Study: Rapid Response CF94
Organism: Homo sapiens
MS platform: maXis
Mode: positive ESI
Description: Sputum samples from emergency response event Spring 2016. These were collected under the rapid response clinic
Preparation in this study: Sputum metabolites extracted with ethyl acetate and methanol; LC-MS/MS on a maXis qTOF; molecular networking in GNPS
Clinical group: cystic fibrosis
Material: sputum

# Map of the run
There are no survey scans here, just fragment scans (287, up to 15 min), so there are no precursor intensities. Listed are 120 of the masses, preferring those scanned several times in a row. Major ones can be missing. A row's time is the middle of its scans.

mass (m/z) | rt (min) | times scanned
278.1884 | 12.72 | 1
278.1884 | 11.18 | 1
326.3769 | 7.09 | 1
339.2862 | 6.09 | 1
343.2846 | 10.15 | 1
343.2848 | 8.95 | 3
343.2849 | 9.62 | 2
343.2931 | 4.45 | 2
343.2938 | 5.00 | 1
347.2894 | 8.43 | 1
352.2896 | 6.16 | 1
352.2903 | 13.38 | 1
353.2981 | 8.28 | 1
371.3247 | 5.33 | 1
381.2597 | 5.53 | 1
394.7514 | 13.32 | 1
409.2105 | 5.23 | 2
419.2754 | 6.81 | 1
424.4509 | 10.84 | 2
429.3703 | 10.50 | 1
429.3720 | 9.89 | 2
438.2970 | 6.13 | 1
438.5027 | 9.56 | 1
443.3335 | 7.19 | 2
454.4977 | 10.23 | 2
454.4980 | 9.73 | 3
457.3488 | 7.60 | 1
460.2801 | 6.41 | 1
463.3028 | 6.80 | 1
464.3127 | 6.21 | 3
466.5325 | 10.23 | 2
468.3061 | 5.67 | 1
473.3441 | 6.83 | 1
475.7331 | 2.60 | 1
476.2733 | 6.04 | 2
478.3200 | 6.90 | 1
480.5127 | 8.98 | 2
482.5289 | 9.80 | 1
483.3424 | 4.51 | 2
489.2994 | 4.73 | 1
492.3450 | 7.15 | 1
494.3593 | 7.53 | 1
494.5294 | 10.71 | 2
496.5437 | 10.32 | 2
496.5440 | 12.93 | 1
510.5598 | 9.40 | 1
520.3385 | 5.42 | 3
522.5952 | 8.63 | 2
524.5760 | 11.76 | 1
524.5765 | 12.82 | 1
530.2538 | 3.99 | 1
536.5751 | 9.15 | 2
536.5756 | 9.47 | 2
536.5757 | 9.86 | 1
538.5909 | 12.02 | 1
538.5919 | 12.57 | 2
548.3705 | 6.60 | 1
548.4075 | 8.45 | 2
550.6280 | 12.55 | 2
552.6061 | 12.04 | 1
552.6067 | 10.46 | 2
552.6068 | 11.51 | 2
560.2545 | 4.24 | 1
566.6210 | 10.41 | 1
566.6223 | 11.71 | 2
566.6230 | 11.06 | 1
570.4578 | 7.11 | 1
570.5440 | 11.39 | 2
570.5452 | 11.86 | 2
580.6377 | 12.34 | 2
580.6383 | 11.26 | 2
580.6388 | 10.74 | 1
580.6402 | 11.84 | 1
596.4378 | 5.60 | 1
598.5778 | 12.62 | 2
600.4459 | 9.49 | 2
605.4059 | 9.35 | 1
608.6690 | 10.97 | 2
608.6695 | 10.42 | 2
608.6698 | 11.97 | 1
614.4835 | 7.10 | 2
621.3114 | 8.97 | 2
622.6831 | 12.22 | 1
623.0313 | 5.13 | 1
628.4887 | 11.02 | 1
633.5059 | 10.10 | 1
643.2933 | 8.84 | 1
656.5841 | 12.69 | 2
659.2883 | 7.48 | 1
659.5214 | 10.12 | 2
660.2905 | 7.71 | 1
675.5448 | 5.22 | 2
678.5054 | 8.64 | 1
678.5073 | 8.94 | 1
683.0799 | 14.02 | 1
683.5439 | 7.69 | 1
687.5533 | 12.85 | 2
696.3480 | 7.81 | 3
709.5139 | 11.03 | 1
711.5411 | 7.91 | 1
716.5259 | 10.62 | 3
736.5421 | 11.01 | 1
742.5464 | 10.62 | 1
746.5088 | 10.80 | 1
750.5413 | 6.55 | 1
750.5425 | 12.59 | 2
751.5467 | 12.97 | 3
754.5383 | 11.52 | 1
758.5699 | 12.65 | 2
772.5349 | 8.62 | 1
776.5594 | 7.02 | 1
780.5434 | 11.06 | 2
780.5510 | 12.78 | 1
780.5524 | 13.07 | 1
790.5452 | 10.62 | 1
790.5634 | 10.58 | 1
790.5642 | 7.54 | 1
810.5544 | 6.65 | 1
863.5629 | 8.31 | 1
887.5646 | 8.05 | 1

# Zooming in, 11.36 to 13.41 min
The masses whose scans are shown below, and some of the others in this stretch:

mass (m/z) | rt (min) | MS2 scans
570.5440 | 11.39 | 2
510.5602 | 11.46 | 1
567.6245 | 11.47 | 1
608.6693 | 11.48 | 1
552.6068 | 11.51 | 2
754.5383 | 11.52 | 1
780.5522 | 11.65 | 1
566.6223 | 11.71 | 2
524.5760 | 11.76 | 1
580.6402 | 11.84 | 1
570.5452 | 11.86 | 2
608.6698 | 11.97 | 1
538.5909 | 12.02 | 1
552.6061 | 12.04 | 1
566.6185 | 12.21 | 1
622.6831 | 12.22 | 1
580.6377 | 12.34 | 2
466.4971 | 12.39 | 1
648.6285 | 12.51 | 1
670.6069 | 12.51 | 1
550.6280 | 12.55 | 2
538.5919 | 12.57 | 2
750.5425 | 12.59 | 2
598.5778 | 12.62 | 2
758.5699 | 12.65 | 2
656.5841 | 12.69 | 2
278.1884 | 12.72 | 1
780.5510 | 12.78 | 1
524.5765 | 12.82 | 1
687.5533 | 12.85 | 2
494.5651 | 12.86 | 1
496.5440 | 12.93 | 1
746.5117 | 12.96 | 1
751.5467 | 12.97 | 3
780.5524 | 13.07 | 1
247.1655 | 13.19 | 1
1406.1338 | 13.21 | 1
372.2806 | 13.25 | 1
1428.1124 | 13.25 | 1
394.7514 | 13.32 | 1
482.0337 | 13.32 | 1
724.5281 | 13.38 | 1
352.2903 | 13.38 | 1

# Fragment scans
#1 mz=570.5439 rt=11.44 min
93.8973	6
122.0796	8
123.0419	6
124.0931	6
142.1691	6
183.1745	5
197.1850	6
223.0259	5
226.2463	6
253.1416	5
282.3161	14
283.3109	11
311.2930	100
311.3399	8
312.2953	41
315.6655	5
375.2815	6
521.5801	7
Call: Tentative composition C35H72NO4+. Confidence 0.52.
Annotated peaks: m/z 183.1745 C12H23O+ | m/z 282.3161 C19H40N+ | m/z 311.2930 C20H39O2+

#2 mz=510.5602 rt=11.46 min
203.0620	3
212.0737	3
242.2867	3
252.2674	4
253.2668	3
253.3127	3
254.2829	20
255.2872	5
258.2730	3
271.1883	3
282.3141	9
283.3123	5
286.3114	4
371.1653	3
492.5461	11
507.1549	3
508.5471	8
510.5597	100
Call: Tentative composition C34H72NO+.

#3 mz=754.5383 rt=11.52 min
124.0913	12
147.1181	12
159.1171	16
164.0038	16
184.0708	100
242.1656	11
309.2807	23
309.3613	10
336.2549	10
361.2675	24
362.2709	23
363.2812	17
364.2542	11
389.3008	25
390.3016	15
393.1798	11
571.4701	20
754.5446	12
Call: Tentative composition C42H77NO8P+.

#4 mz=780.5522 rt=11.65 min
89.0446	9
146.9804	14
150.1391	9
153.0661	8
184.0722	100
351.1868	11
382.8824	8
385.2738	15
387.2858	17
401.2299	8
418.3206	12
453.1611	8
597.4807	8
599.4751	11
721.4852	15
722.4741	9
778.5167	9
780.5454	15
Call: Tentative composition C44H79NO8P+. Confidence 0.74.
Annotated peaks: m/z 385.2738 C25H37O3+ | m/z 401.2299 C17H38O8P+ | m/z 722.4741 C40H69NO8P+ | m/z 780.5454 C44H79NO8P+ precursor

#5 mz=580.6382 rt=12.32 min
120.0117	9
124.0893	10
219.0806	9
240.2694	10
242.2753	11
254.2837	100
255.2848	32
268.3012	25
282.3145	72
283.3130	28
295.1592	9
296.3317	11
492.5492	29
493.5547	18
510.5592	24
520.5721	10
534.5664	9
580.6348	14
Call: Tentative composition C39H82NO+. Confidence 0.54.
Annotated peaks: m/z 240.2694 C16H34N+ | m/z 254.2837 C17H36N+ | m/z 268.3012 C18H38N+ | m/z 282.3145 C19H40N+ | m/z 296.3317 C20H42N+ | m/z 492.5492 C34H70N+ | m/z 510.5592 C34H72NO+ | m/z 580.6348 C39H82NO+ precursor

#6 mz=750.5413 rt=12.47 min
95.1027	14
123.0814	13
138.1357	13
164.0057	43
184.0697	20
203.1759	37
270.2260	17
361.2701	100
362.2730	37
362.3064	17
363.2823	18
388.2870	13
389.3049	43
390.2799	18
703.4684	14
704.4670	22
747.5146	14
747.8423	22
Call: Tentatively the lipid PE O-36:3 (C41H78NO7P, [M+Na]+). Confidence 0.57.
Annotated peaks: m/z 123.0814 C8H11O+ | m/z 361.2701 C21H38NaO3+ | m/z 362.3064 C23H40NO2+ | m/z 389.3049 C25H41O3+ | m/z 390.2799 C27H36NO+

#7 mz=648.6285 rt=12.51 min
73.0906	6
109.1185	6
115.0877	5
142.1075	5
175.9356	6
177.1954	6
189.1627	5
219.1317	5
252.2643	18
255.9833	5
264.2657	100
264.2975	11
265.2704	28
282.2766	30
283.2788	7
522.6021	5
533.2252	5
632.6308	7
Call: Composition C42H82NO3+; not identified further. Much of the strong signal is not assigned to this ion.

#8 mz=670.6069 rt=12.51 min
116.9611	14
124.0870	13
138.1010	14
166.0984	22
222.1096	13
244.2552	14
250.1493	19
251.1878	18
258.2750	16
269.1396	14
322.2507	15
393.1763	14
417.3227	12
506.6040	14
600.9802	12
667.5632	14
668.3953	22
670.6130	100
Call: Composition C42H81NNaO3+; not identified further. This ion alone may not settle the call.

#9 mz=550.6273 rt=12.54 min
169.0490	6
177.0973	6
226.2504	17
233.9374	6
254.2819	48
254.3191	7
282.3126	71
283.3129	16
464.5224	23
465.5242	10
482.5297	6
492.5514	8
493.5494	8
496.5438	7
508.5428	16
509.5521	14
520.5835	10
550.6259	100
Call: Tentative composition C38H80N+.

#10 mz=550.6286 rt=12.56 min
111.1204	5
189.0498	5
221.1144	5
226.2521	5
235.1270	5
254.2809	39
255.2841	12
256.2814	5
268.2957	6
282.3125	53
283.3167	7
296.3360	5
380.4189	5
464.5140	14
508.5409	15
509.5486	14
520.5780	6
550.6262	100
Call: Tentative composition C38H80N+. Much of the strong signal is not assigned to this ion.

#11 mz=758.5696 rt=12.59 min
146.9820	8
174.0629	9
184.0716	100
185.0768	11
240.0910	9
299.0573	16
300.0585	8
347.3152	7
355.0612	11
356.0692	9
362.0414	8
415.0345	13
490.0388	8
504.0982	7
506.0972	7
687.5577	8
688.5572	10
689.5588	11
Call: Composition C42H81NO8P+; not identified further.

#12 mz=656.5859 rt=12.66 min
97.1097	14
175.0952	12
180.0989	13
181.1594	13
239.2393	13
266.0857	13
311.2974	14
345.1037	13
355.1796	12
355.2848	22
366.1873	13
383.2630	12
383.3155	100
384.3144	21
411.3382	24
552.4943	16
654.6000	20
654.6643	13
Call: C39H78NO6+; most likely C39H74O6 as [M+NH4]+. No structure assigned.

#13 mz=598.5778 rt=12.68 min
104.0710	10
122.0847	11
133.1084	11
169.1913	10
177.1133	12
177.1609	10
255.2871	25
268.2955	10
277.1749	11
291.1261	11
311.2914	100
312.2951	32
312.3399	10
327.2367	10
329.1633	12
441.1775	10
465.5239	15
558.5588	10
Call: Tentative composition C37H76NO4+.

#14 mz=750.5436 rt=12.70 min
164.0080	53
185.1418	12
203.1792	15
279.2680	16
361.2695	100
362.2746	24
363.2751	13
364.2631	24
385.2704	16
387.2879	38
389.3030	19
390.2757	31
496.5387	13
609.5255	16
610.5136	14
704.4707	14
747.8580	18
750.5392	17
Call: Tentative composition C43H77NO7P+.

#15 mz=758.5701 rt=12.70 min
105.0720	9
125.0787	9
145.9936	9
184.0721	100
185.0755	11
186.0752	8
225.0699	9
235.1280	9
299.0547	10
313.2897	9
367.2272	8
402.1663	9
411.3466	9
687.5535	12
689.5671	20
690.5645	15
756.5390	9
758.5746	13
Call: C42H81NO8P+; most likely C42H80NO8P as [M+H]+. No structure assigned. Confidence 0.90.
Annotated peaks: m/z 313.2897 C23H37+ | m/z 367.2272 C24H31O3+ | m/z 402.1663 C18H29NO7P+ | m/z 411.3466 C25H47O4+ | m/z 758.5746 C42H81NO8P+ precursor

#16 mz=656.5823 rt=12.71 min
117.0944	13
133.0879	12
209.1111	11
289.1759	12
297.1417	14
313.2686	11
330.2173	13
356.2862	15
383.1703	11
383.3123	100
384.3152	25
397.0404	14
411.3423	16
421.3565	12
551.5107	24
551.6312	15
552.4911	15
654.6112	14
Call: Tentative composition C39H78NO6+. Much of the strong signal is not assigned to this ion.

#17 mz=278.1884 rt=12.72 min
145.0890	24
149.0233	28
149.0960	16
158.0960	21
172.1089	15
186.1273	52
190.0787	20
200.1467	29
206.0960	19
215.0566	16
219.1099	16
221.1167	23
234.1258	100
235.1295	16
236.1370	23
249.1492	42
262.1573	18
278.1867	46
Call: Tentative composition C20H24N+. Much of the strong signal is not assigned to this ion.

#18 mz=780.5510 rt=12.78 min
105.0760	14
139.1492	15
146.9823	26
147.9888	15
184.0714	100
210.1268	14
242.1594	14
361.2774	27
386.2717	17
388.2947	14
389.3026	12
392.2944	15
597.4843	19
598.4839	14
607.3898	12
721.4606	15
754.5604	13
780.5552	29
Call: Tentative composition C42H80NNaO8P+. This ion alone may not settle the call. Confidence 0.84.
Annotated peaks: m/z 146.9823 C2H5NaO4P+ | m/z 210.1268 C15H16N+ | m/z 361.2774 C26H35N+• | m/z 388.2947 C19H44NNaO3P+ | m/z 389.3026 C23H42NaO3+ | m/z 392.2944 C27H38NO+ | m/z 780.5552 C42H80NNaO8P+ precursor

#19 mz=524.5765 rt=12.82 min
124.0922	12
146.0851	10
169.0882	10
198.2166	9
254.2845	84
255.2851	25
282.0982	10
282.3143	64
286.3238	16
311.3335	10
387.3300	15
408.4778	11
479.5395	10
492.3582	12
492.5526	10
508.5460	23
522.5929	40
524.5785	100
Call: Tentative composition C35H74NO+.

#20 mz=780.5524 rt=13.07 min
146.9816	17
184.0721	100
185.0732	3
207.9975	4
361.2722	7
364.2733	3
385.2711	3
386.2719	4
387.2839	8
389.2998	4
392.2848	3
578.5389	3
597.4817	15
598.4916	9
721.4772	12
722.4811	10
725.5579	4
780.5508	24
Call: Tentative composition C42H80NNaO8P+. Confidence 0.62. Likely class: Glycerophospholipids.
Annotated peaks: m/z 146.9816 C2H5NaO4P+ | m/z 598.4916 C33H70NNaO4P+ | m/z 721.4772 C39H71NaO8P+ | m/z 780.5508 C42H80NNaO8P+ precursor

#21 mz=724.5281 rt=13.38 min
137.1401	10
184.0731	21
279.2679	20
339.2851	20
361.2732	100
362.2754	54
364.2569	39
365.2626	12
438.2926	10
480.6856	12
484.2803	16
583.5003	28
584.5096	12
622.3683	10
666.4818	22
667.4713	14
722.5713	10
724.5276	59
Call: Composition C41H75NO7P+; not identified further. Confidence 0.97.
Annotated peaks: m/z 279.2679 C19H35O+ | m/z 361.2732 C23H37O3+ | m/z 484.2803 C25H43NO6P+ | m/z 667.4713 C38H68O7P+ | m/z 724.5276 C41H75NO7P+ precursor

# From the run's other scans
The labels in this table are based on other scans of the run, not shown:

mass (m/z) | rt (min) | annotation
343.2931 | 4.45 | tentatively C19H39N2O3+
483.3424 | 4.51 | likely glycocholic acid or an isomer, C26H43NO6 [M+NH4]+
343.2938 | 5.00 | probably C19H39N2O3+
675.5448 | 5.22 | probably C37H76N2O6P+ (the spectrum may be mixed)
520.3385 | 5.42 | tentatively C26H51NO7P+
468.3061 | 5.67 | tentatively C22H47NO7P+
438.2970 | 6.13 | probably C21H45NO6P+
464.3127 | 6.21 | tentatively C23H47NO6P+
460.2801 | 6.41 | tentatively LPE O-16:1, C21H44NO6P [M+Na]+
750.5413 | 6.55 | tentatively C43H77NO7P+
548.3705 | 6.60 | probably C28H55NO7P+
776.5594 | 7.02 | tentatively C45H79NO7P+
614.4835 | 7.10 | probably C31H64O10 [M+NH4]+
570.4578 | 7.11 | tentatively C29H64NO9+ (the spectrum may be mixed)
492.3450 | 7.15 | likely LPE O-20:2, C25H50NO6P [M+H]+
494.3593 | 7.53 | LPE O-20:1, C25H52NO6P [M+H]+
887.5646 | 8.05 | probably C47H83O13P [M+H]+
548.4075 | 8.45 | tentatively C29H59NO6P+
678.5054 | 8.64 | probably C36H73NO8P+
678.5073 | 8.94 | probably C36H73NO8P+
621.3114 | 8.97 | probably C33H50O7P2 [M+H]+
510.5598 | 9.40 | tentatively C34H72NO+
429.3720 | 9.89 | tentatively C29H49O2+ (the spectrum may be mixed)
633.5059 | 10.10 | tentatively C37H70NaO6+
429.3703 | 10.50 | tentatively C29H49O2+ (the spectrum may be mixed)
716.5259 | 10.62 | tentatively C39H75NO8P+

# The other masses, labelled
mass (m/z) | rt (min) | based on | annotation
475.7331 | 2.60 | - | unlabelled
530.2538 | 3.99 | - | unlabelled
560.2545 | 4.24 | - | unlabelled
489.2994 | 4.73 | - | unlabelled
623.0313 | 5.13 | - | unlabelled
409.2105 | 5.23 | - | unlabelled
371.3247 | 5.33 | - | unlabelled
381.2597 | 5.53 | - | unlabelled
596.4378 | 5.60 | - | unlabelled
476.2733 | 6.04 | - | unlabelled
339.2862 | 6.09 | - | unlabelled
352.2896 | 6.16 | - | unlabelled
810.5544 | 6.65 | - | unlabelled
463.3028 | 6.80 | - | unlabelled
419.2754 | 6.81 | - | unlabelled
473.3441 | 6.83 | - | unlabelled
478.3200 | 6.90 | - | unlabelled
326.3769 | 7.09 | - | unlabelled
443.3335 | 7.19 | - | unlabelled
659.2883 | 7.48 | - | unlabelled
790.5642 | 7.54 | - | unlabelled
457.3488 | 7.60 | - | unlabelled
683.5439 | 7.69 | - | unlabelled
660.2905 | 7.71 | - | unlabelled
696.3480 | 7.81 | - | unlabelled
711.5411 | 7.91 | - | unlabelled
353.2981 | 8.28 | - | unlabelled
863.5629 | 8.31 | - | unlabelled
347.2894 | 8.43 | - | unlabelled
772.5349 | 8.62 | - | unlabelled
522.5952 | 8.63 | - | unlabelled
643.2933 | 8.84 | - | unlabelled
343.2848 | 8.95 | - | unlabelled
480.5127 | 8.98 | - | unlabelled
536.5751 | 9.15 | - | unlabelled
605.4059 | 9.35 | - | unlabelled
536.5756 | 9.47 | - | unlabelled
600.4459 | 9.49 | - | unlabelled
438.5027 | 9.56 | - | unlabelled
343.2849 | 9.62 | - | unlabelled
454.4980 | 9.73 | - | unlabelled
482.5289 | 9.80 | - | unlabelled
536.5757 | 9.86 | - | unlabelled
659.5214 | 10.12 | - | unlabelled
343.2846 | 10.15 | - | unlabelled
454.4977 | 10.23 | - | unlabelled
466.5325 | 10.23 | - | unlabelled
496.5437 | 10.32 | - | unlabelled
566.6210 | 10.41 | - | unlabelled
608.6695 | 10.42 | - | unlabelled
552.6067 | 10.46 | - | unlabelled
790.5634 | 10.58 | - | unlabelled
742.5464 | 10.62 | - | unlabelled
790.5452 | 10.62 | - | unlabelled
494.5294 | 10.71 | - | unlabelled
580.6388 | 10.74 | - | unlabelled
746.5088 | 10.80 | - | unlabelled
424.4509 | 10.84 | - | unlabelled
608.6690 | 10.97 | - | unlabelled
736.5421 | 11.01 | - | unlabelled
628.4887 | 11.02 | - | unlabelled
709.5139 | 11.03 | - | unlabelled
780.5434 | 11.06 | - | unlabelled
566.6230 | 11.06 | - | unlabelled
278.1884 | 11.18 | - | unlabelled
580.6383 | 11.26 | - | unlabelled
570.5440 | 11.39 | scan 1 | tentatively C35H72NO4+
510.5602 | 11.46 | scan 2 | tentatively C34H72NO+
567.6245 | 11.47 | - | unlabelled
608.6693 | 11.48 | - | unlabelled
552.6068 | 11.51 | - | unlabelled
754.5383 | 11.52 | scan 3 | tentatively C42H77NO8P+
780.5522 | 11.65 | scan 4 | tentatively C44H79NO8P+
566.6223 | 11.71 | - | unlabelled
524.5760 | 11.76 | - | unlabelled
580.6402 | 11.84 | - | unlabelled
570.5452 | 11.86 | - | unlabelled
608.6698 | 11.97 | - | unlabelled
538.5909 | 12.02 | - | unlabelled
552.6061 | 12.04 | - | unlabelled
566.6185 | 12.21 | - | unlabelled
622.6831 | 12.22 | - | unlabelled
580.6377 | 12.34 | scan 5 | tentatively C39H82NO+
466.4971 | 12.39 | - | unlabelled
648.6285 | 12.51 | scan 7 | probably C42H82NO3+ (the spectrum may be mixed)
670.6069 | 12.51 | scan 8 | probably C42H81NNaO3+
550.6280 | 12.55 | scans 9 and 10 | tentatively C38H80N+
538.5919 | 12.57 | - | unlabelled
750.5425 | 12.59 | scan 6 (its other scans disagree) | tentatively PE O-36:3, C41H78NO7P [M+Na]+
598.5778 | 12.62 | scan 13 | tentatively C37H76NO4+
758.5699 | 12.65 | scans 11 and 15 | probably C42H80NO8P [M+H]+
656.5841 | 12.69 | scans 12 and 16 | probably C39H74O6 [M+NH4]+
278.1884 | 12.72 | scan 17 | tentatively C20H24N+ (the spectrum may be mixed)
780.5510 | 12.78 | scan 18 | tentatively C42H80NNaO8P+
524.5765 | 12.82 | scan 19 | tentatively C35H74NO+
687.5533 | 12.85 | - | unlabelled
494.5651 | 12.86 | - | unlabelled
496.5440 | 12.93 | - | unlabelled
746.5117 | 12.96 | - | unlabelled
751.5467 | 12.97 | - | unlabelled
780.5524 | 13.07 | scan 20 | tentatively C42H80NNaO8P+
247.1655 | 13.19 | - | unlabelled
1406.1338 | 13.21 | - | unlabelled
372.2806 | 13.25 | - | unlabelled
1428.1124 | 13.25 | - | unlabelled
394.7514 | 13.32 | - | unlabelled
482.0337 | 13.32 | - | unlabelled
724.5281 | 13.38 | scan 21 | C41H75NO7P+
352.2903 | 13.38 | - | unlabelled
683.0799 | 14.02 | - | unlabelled